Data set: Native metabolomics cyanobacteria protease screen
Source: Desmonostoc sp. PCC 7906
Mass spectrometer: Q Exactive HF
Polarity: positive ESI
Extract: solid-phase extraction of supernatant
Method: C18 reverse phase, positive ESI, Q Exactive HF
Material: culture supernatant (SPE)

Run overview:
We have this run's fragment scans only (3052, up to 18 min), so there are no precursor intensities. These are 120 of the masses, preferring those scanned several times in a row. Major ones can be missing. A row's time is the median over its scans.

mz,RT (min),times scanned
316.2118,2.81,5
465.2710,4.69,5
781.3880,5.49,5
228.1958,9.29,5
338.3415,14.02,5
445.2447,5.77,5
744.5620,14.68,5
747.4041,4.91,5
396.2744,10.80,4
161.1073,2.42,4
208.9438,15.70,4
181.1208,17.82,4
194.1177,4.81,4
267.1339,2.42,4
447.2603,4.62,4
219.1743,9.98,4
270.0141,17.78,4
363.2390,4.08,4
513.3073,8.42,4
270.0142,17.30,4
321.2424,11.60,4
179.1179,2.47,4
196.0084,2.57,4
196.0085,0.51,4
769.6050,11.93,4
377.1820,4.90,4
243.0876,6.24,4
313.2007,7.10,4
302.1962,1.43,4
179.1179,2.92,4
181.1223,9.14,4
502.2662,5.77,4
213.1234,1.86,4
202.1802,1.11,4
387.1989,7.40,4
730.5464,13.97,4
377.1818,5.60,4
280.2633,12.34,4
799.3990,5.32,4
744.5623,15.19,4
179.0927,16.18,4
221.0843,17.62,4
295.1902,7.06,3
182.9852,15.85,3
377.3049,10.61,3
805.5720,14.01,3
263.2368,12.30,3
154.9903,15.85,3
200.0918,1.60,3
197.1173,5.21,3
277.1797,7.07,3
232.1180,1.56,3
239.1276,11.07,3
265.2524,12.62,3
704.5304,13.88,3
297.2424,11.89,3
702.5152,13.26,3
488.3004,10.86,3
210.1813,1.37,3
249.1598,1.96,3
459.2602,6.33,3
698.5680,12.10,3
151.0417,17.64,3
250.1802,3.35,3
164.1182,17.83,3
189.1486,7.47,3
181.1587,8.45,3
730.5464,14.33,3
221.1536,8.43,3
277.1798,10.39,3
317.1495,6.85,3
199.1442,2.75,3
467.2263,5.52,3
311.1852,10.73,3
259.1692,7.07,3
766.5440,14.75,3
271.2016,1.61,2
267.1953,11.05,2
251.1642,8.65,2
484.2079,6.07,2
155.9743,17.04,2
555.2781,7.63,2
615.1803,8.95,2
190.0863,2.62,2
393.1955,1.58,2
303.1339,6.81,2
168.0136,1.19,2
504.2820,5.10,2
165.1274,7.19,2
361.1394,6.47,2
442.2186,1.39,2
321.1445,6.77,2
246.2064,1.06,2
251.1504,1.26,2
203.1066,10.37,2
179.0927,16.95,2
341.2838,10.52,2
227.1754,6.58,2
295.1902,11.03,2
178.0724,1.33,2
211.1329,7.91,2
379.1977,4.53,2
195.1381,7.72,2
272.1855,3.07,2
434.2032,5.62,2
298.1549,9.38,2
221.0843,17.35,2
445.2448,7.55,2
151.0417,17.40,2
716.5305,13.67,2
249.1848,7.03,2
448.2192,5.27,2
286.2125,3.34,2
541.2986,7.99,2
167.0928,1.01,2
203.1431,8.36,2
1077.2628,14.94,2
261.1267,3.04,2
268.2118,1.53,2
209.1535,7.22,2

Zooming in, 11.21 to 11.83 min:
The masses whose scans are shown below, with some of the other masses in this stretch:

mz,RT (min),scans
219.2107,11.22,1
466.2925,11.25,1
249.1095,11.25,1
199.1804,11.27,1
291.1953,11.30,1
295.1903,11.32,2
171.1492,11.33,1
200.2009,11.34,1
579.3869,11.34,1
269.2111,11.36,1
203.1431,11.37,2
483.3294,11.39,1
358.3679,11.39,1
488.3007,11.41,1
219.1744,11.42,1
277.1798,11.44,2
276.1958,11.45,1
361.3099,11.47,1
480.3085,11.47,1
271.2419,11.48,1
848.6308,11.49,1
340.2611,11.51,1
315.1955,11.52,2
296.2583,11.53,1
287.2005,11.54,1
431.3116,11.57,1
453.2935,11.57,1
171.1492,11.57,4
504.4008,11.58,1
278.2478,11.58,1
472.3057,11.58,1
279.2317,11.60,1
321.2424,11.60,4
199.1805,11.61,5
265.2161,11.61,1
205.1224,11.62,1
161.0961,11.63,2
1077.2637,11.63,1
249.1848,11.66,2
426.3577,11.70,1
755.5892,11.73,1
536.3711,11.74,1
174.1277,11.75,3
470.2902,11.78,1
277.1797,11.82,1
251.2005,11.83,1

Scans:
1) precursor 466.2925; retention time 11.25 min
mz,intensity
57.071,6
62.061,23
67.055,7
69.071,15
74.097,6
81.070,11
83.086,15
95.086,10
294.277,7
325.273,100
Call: [M+H]+ of LPE 17:1, C22H44NO7P (rule-based lipid annotation).
Fragment ions:
  95.086: C7H11+
  83.086: C6H11+
  81.070: C6H9+
  74.097: C4H12N+
  69.071: C5H9+
  67.055: C5H7+
  62.061: C2H8NO+
  57.071: C4H9+

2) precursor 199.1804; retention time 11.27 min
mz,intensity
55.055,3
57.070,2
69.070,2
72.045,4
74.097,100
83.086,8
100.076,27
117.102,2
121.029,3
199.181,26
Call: Ion C11H23N2O+, likely [M+H]+ of C11H22N2O; structure open. (p = 0.96). Class: Organic carbonic acids and derivatives.
Fragment ions:
  199.181: C11H23N2O+ (precursor)
  100.076: C5H10NO+ (loss of C6H13N)
  83.086: C6H11+
  74.097: C4H12N+
  72.045: C3H6NO+
Candidates for C11H22N2O [M+H]+, with the chance of each:
  3-cyclohexyl-1,1-diethylurea, CCN(CC)C(=O)NC1CCCCC1: 20%
  none of these: 80%

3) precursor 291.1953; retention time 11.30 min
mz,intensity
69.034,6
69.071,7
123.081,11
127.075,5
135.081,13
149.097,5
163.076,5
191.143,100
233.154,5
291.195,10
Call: The ion is C18H27O3+. (p = 0.99).
Fragment ions:
  291.195: C18H27O3+ (precursor)
  233.154: C15H21O2+ (loss of C3H6O)
  191.143: C13H19O+
  163.076: C10H11O2+
  149.097: C10H13O+
  135.081: C9H11O+
  127.075: C7H11O2+
  123.081: C8H11O+
  69.071: C5H9+
  69.034: C4H5O+

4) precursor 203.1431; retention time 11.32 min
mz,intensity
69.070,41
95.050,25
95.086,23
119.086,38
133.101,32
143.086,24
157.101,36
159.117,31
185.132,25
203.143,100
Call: The ion is C14H19O+. (p = 1.00).
Fragment ions:
  203.143: C14H19O+ (precursor)
  185.132: C14H17+ (loss of H2O)
  159.117: C12H15+ (loss of C2H4O)
  157.101: C12H13+ (loss of C2H6O)
  143.086: C11H11+ (loss of C3H8O)
  133.101: C10H13+ (loss of C4H6O)
  119.086: C9H11+ (loss of C5H8O)
  95.086: C7H11+
  95.050: C6H7O+
  69.070: C5H9+

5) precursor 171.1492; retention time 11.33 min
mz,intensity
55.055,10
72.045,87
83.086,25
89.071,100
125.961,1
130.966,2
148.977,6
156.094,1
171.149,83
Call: Ion C9H19N2O+, likely [M+H]+ of C9H18N2O; structure open. (p = 0.91).
Fragment ions:
  171.149: C9H19N2O+ (precursor)
  89.071: C3H9N2O+ (loss of C6H10)
  83.086: C6H11+ (loss of C3H8N2O)
  72.045: C3H6NO+ (loss of C6H13N)
  55.055: C4H7+
Candidates for C9H18N2O [M+H]+, with the chance of each:
  3-Cyclohexyl-1,1-dimethylurea, CN(C)C(=O)NC1CCCCC1: 28%
  none of these: 72%

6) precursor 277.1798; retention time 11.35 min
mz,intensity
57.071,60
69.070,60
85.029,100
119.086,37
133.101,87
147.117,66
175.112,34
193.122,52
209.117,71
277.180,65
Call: The ion is C17H25O3+. (p = 1.00).
Fragment ions:
  277.180: C17H25O3+ (precursor)
  209.117: C12H17O3+ (loss of C5H8)
  193.122: C12H17O2+ (loss of C5H8O)
  175.112: C12H15O+
  147.117: C11H15+
  133.101: C10H13+
  119.086: C9H11+
  85.029: C4H5O2+
  69.070: C5H9+
  57.071: C4H9+

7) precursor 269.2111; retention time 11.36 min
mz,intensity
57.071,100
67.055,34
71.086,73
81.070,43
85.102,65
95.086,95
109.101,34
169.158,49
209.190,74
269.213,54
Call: The ion is C16H29O3+. (p = 1.00).
Fragment ions:
  269.213: C16H29O3+ (precursor)
  209.190: C14H25O+ (loss of C2H4O2)
  169.158: C11H21O+
  109.101: C8H13+
  95.086: C7H11+
  85.102: C6H13+
  81.070: C6H9+
  71.086: C5H11+
  67.055: C5H7+
  57.071: C4H9+

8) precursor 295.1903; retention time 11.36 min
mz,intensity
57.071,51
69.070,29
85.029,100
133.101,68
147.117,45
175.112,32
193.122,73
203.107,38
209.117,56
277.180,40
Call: The ion is C17H27O4+. (p = 1.00).
Fragment ions:
  277.180: C17H25O3+ (loss of H2O)
  209.117: C12H17O3+ (loss of C5H10O)
  193.122: C12H17O2+
  175.112: C12H15O+
  147.117: C11H15+
  133.101: C10H13+
  85.029: C4H5O2+
  69.070: C5H9+
  57.071: C4H9+

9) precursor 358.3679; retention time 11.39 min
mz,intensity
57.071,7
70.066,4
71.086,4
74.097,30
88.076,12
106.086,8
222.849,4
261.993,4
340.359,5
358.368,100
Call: The ion is C22H48NO2+. (p = 0.99).
Fragment ions:
  358.368: C22H48NO2+ (precursor)
  340.359: C22H46NO+ (loss of H2O)
  106.086: C4H12NO2+
  88.076: C4H10NO+
  74.097: C4H12N+
  71.086: C5H11+
  70.066: C4H8N+
  57.071: C4H9+
Candidates, with the chance of each:
  Stearyldiethanolamine, CCCCCCCCCCCCCCCCCCN(CCO)CCO as [M+H]+: 10%
  behenic-acid, CCCCCCCCCCCCCCCCCCCCCC(=O)O as [M+NH4]+: 4%
  none of these: 86%

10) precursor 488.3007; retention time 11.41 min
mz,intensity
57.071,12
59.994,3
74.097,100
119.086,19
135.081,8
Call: Ranked ion formulas (unconfirmed): C28H42NO6+, score 0.67. Assuming C28H42NO6+: fragment formulas: 135.081 C9H11O+, 119.086 C9H11+, 74.097 C4H12N+, 57.071 C4H9+.

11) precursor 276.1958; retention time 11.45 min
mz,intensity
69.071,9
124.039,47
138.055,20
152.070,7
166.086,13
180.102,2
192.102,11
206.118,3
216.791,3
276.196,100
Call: Ion C17H26NO2+, likely [M+H]+ of C17H25NO2; structure open. (p = 0.92).
Fragment ions:
  276.196: C17H26NO2+ (precursor)
  206.118: C12H16NO2+ (loss of C5H10)
  192.102: C11H14NO2+ (loss of C6H12)
  166.086: C9H12NO2+
  152.070: C8H10NO2+
  138.055: C7H8NO2+
  124.039: C6H6NO2+
  69.071: C5H9+
Candidates for C17H25NO2 [M+H]+, with the chance of each:
  CCC1Oc2cc[nH]c(=O)c2C2C(C)CC(C)CC12C: 20%
  CC1CC(C)C2c3c(ccn(O)c3=O)CC(C)C2(C)C1: 9%
  none of these: 71%

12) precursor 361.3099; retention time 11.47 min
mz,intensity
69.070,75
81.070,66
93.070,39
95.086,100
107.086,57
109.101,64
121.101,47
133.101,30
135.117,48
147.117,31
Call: The ion is C24H41O2+. (p = 0.99).
Fragment ions:
  147.117: C11H15+
  135.117: C10H15+
  133.101: C10H13+
  121.101: C9H13+
  109.101: C8H13+
  107.086: C8H11+
  95.086: C7H11+
  93.070: C7H9+
  81.070: C6H9+
  69.070: C5H9+

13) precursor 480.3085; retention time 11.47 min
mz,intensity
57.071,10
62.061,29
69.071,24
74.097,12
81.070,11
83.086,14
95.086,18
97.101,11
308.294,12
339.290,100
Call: lysophosphatidylethanolamine; LPE 18:1; C23H46NO7P; [M+H]+.
Fragment ions:
  339.290: C21H39O3+
  97.101: C7H13+
  95.086: C7H11+
  83.086: C6H11+
  81.070: C6H9+
  74.097: C4H12N+
  69.071: C5H9+
  62.061: C2H8NO+
  57.071: C4H9+

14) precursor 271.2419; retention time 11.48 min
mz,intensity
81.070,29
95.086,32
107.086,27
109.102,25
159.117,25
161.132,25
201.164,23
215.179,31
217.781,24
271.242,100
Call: The ion is C20H31+. (p = 0.99).
Fragment ions:
  271.242: C20H31+ (precursor)
  201.164: C15H21+ (loss of C5H10)
  161.132: C12H17+
  159.117: C12H15+
  109.102: C8H13+
  107.086: C8H11+
  95.086: C7H11+
  81.070: C6H9+

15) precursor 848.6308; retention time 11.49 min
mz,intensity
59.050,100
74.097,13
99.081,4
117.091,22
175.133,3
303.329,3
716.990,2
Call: Ion formula probably C42H90NO15+. This spectrum alone may not be enough to confirm it. (p = 0.67).
Fragment ions:
  117.091: C6H13O2+
  99.081: C6H11O+
  59.050: C3H7O+
Candidates for C42H86O15 [M+NH4]+, with the chance of each:
  CC(O)COC(C)COC(C)COC(C)COC(C)COC(C)COC(C)COC(C)COC(C)COC(C)COC(C)COC(C)COC(C)COC(C)CO: 47%
  none of these: 53%

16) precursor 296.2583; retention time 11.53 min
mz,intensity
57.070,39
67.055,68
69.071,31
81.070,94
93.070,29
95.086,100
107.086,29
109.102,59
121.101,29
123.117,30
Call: The ion is C18H34NO2+. (p = 1.00).
Fragment ions:
  123.117: C9H15+
  121.101: C9H13+
  109.102: C8H13+
  107.086: C8H11+
  95.086: C7H11+
  93.070: C7H9+
  81.070: C6H9+
  69.071: C5H9+
  67.055: C5H7+
  57.070: C4H9+

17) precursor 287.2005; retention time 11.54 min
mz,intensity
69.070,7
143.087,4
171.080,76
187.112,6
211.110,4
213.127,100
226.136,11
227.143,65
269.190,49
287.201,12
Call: Ion C19H27O2+, likely [M+H]+ of C19H26O2; structure open. (p = 0.92).
Fragment ions:
  287.201: C19H27O2+ (precursor)
  269.190: C19H25O+ (loss of H2O)
  227.143: C16H19O+ (loss of C3H8O)
  226.136: C16H18O+•
  213.127: C15H17O+ (loss of C4H10O)
  187.112: C13H15O+
  171.080: C12H11O+
  143.087: C11H11+
  69.070: C5H9+
Candidates for C19H26O2 [M+H]+, with the chance of each:
  19-Nor-4-hydroxyabieta-8,11,13-trien-7-one, CC(C)c1ccc2c(c1)C(=O)CC1C(C)(O)CCCC21C: 40%
  1,12-dihydroxy-20-norabieta-5(10),8,11,13-tetraene, CC(C)c1cc2c(cc1O)C1=C(CC2)C(C)(C)CCC1O: 10%
  COc1cc2c(cc1C(C)C)C=C1C(C)(O)CCCC12C: 6%
  none of these: 44%

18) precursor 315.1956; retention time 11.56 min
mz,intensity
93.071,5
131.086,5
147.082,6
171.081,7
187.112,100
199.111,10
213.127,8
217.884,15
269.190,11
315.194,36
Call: CC(C)c1ccc2c(c1)C(=O)CC1C(C)(C(=O)O)CCCC21C or a close isomer (C20H26O3, [M+H]+). (p = 0.95).
Fragment ions:
  315.194: C20H27O3+ (precursor)
  199.111: C14H15O+
  187.112: C13H15O+
  171.081: C12H11O+
  147.082: C10H11O+
  131.086: C10H11+
  93.071: C7H9+
Candidates for C20H26O3 [M+H]+, with the chance of each:
  CC(C)c1ccc2c(c1)C(=O)CC1C(C)(C(=O)O)CCCC21C: 29%
  CC(C)c1ccc2c(c1)C(=O)CC1C(C)(OC=O)CCCC21C: 11%
  C=CCOc1ccc2c(c1)C1(C)CCCC(C)(C(=O)O)C1CC2: 5%
  none of these: 55%

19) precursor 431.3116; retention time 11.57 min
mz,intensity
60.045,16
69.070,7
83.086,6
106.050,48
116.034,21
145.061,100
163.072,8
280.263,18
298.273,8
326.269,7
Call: Ion C22H43N2O6+, likely [M+H]+ of C22H42N2O6; structure open. (p = 0.96). Class: Carboxylic acids and derivatives.
Fragment ions:
  326.269: C19H36NO3+
  163.072: C5H11N2O4+
  145.061: C5H9N2O3+
  116.034: C4H6NO3+
  106.050: C3H8NO3+
  83.086: C6H11+
  69.070: C5H9+
  60.045: C2H6NO+

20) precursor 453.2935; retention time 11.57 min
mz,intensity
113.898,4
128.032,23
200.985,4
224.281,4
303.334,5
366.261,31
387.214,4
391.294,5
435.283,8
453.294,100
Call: Comes out with scan 19, and together they fit one molecule, C22H42N2O6, as [M+H]+ there and [M+Na]+ here. The ion is then C22H42N2NaO6+.
Fragment ions:
  453.294: C22H42N2NaO6+ (precursor)
  435.283: C22H40N2NaO5+ (loss of H2O)
  391.294: C21H40N2NaO3+ (loss of CH2O3)
  366.261: C19H37NNaO4+ (loss of C3H5NO2)
  128.032: C3H7NNaO3+
Candidates for C22H42N2O6 [M+Na]+, with the chance of each:
  N-3-hydroxy-13-methyl-hexadecanoyl glycyl-serine, CC(C)CCCCCCCCCCCC(O)CC(=O)NCC(=O)NC(CO)C(=O)O: 44%
  CCCCCCCCCCCCCCC(O)CC(=O)NCC(=O)NC(CO)C(=O)O (in silico): 5%
  none of these: 51%

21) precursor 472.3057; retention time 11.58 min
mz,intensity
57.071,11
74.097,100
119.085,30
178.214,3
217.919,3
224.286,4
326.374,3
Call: Ranked ion formulas (unconfirmed): C28H42NO5+, score 0.58. Assuming C28H42NO5+: peaks explained: 119.085 C9H11+, 74.097 C4H12N+, 57.071 C4H9+.

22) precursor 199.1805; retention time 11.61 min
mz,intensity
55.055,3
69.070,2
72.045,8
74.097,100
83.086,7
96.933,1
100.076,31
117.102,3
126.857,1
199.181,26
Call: Ion C11H23N2O+, likely [M+H]+ of C11H22N2O; structure open. (p = 0.96). Class: Organic carbonic acids and derivatives.
Fragment ions:
  199.181: C11H23N2O+ (precursor)
  100.076: C5H10NO+ (loss of C6H13N)
  83.086: C6H11+
  74.097: C4H12N+
  72.045: C3H6NO+
Candidates for C11H22N2O [M+H]+, with the chance of each:
  3-cyclohexyl-1,1-diethylurea, CCN(CC)C(=O)NC1CCCCC1: 20%
  none of these: 80%

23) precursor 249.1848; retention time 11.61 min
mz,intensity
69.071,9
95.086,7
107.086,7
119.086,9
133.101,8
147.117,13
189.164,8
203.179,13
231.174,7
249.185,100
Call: The ion is C16H25O2+. (p = 1.00).
Fragment ions:
  249.185: C16H25O2+ (precursor)
  231.174: C16H23O+ (loss of H2O)
  203.179: C15H23+ (loss of CH2O2)
  189.164: C14H21+ (loss of C2H4O2)
  147.117: C11H15+
  133.101: C10H13+
  119.086: C9H11+
  107.086: C8H11+
  95.086: C7H11+
  69.071: C5H9+

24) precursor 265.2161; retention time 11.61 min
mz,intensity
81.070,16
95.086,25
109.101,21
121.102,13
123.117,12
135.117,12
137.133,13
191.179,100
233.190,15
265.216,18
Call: The ion is C17H29O2+. (p = 1.00).
Fragment ions:
  265.216: C17H29O2+ (precursor)
  233.190: C16H25O+ (loss of CH4O)
  191.179: C14H23+ (loss of C3H6O2)
  137.133: C10H17+
  135.117: C10H15+
  123.117: C9H15+
  121.102: C9H13+
  109.101: C8H13+
  95.086: C7H11+
  81.070: C6H9+

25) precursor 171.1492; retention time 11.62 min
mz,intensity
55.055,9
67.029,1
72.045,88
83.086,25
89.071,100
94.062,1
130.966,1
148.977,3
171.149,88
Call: Ion C9H19N2O+, likely [M+H]+ of C9H18N2O; structure open. (p = 0.91).
Fragment ions:
  171.149: C9H19N2O+ (precursor)
  89.071: C3H9N2O+ (loss of C6H10)
  83.086: C6H11+ (loss of C3H8N2O)
  72.045: C3H6NO+ (loss of C6H13N)
  55.055: C4H7+
Candidates for C9H18N2O [M+H]+, with the chance of each:
  3-Cyclohexyl-1,1-dimethylurea, CN(C)C(=O)NC1CCCCC1: 28%
  none of these: 72%

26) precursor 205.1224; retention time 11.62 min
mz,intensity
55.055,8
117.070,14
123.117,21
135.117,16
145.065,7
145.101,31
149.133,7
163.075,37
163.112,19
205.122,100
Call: The ion is C13H17O2+. (p = 0.98).
Fragment ions:
  205.122: C13H17O2+ (precursor)
  163.112: C11H15O+ (loss of C2H2O)
  163.075: C10H11O2+ (loss of C3H6)
  149.133: C11H17+ (loss of C2O2)
  145.101: C11H13+ (loss of C2H4O2)
  145.065: C10H9O+ (loss of C3H8O)
  135.117: C10H15+ (loss of C3H2O2)
  123.117: C9H15+ (loss of C4H2O2)
  117.070: C9H9+ (loss of C4H8O2)
  55.055: C4H7+

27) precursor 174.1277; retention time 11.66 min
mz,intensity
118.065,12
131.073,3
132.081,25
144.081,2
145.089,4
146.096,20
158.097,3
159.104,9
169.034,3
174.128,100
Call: C12H15N, [M+H]+: 2,2,4-Trimethyl-1,2-dihydroquinoline or an isomer (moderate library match). CC1=CC(C)(C)Nc2ccccc21.
Fragment ions:
  174.128: C12H16N+ (precursor)
  159.104: C11H13N+•
  158.097: C11H12N+ (loss of CH4)
  145.089: C10H11N+•
  144.081: C10H10N+ (loss of C2H6)
  132.081: C9H10N+ (loss of C3H6)
  118.065: C8H8N+ (loss of C4H8)

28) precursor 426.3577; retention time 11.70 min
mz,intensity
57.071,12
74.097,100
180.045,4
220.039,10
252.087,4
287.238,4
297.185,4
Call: Ion formula probably C25H48NO4+. (p = 0.81).
Fragment ions:
  74.097: C4H12N+
  57.071: C4H9+

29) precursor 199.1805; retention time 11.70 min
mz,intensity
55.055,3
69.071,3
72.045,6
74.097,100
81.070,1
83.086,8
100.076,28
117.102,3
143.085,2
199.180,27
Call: Ion C11H23N2O+, likely [M+H]+ of C11H22N2O; structure open. (p = 0.96). Class: Organic carbonic acids and derivatives.
Fragment ions:
  199.180: C11H23N2O+ (precursor)
  100.076: C5H10NO+ (loss of C6H13N)
  83.086: C6H11+
  74.097: C4H12N+
  72.045: C3H6NO+
Candidates for C11H22N2O [M+H]+, with the chance of each:
  3-cyclohexyl-1,1-diethylurea, CCN(CC)C(=O)NC1CCCCC1: 20%
  none of these: 80%

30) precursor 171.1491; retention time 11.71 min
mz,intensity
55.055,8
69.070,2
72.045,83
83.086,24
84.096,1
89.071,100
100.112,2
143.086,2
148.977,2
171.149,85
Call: Ion C9H19N2O+, likely [M+H]+ of C9H18N2O; structure open. (p = 0.91).
Fragment ions:
  171.149: C9H19N2O+ (precursor)
  89.071: C3H9N2O+ (loss of C6H10)
  83.086: C6H11+ (loss of C3H8N2O)
  72.045: C3H6NO+ (loss of C6H13N)
  55.055: C4H7+
Candidates for C9H18N2O [M+H]+, with the chance of each:
  3-Cyclohexyl-1,1-dimethylurea, CN(C)C(=O)NC1CCCCC1: 28%
  none of these: 72%

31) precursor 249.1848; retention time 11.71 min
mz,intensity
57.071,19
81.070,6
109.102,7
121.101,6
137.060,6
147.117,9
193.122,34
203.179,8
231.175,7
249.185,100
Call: Ion C16H25O2+, likely [M+H]+ of C16H24O2; structure open. (p = 0.94).
Fragment ions:
  249.185: C16H25O2+ (precursor)
  231.175: C16H23O+ (loss of H2O)
  203.179: C15H23+ (loss of CH2O2)
  193.122: C12H17O2+ (loss of C4H8)
  147.117: C11H15+
  137.060: C8H9O2+
  121.101: C9H13+
  109.102: C8H13+
  81.070: C6H9+
  57.071: C4H9+

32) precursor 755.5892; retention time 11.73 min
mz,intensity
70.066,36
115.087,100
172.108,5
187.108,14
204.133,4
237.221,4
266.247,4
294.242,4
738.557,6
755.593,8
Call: Low-mass fragments fit 115.087 C5H11N2O+, 70.066 C4H8N+. Commonly read as 70.066 (proline immonium), though other structures fit.

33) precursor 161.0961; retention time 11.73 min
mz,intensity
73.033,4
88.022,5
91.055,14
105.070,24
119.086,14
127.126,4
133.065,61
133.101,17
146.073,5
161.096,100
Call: The ion is C11H13O+. May be an in-source fragment. (p = 1.00).
Fragment ions:
  161.096: C11H13O+ (precursor)
  133.101: C10H13+ (loss of CO)
  133.065: C9H9O+ (loss of C2H4)
  119.086: C9H11+ (loss of C2H2O)
  105.070: C8H9+ (loss of C3H4O)
  91.055: C7H7+ (loss of C4H6O)

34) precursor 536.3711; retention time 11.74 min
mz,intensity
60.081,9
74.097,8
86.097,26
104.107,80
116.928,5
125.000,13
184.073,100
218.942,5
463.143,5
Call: LPC 19:1, C27H54NO7P, [M+H]+; lysophosphatidylcholine by its class-specific fragments.
Fragment ions:
  184.073: C5H15NO4P+
  125.000: C2H6O4P+
  104.107: C5H14NO+
  86.097: C5H12N+
  74.097: C4H12N+
  60.081: C3H10N+

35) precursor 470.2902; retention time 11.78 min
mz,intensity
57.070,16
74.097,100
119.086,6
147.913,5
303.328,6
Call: Ranked ion formulas (unconfirmed): C28H40NO5+, score 0.80. If right, neutral C28H39NO5, [M+H]+. Assuming C28H40NO5+: fragments: 119.086 C9H11+, 74.097 C4H12N+, 57.070 C4H9+.

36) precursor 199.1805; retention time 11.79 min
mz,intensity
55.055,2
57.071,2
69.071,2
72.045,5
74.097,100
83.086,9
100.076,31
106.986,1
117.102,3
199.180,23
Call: Ion C11H23N2O+, likely [M+H]+ of C11H22N2O; structure open. (p = 0.96). Class: Organic carbonic acids and derivatives.
Fragment ions:
  199.180: C11H23N2O+ (precursor)
  100.076: C5H10NO+ (loss of C6H13N)
  83.086: C6H11+
  74.097: C4H12N+
  72.045: C3H6NO+
Candidates for C11H22N2O [M+H]+, with the chance of each:
  3-cyclohexyl-1,1-diethylurea, CCN(CC)C(=O)NC1CCCCC1: 20%
  none of these: 80%

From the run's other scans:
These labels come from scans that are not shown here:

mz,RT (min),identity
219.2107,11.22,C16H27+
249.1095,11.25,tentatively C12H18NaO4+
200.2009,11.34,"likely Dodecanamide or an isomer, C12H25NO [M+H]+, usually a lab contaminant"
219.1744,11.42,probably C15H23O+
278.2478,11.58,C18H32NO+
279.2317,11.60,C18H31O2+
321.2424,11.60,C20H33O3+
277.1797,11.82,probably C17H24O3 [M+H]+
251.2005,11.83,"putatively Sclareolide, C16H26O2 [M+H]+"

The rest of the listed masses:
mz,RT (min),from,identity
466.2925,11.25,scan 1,"LPE 17:1, C22H44NO7P [M+H]+"
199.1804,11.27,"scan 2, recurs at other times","probably C11H22N2O [M+H]+ (perhaps background, or a peak's tail)"
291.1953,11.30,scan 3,C18H27O3+
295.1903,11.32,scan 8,C17H27O4+
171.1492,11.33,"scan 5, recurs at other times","probably C9H18N2O [M+H]+ (perhaps background, or a peak's tail)"
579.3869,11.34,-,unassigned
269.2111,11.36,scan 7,C16H29O3+
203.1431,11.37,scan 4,C14H19O+
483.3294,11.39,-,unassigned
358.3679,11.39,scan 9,C22H48NO2+
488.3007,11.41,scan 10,unassigned
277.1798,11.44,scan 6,C17H25O3+
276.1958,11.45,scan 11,probably C17H25NO2 [M+H]+
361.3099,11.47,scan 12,C24H41O2+
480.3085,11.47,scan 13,"LPE 18:1, C23H46NO7P [M+H]+"
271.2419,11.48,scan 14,C20H31+
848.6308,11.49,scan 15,tentatively C42H90NO15+
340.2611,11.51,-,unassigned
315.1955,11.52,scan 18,"CC(C)c1ccc2c(c1)C(=O)CC1C(C)(C(=O)O)CCCC21C or an isomer, C20H26O3 [M+H]+"
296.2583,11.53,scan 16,C18H34NO2+
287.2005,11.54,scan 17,probably C19H26O2 [M+H]+
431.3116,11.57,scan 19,probably C22H42N2O6 [M+H]+
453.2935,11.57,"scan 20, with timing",probably [M+Na]+ of the molecule that gives 431.3116 (C22H42N2O6)
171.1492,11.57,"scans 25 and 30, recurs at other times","probably C9H18N2O [M+H]+ (perhaps background, or a peak's tail)"
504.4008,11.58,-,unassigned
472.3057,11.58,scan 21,unassigned
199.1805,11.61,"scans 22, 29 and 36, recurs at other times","probably C11H22N2O [M+H]+ (perhaps background, or a peak's tail)"
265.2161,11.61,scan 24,C17H29O2+
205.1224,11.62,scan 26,C13H17O2+
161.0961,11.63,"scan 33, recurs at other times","C11H13O+ (perhaps background, or a peak's tail)"
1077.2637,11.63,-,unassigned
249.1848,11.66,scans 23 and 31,probably C16H24O2 [M+H]+
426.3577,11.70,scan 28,tentatively C25H48NO4+
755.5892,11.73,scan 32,unassigned
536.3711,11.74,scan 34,"LPC 19:1, C27H54NO7P [M+H]+"
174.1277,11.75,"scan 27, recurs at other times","tentatively 2,2,4-Trimethyl-1,2-dihydroquinoline or an isomer, C12H15N [M+H]+, usually a lab contaminant (perhaps background, or a peak's tail)"
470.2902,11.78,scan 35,unassigned

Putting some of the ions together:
- At 11.57 min, 2 masses probably come from one molecule, C22H42N2O6: 431.3116 [M+H]+ and 453.2935 [M+Na]+.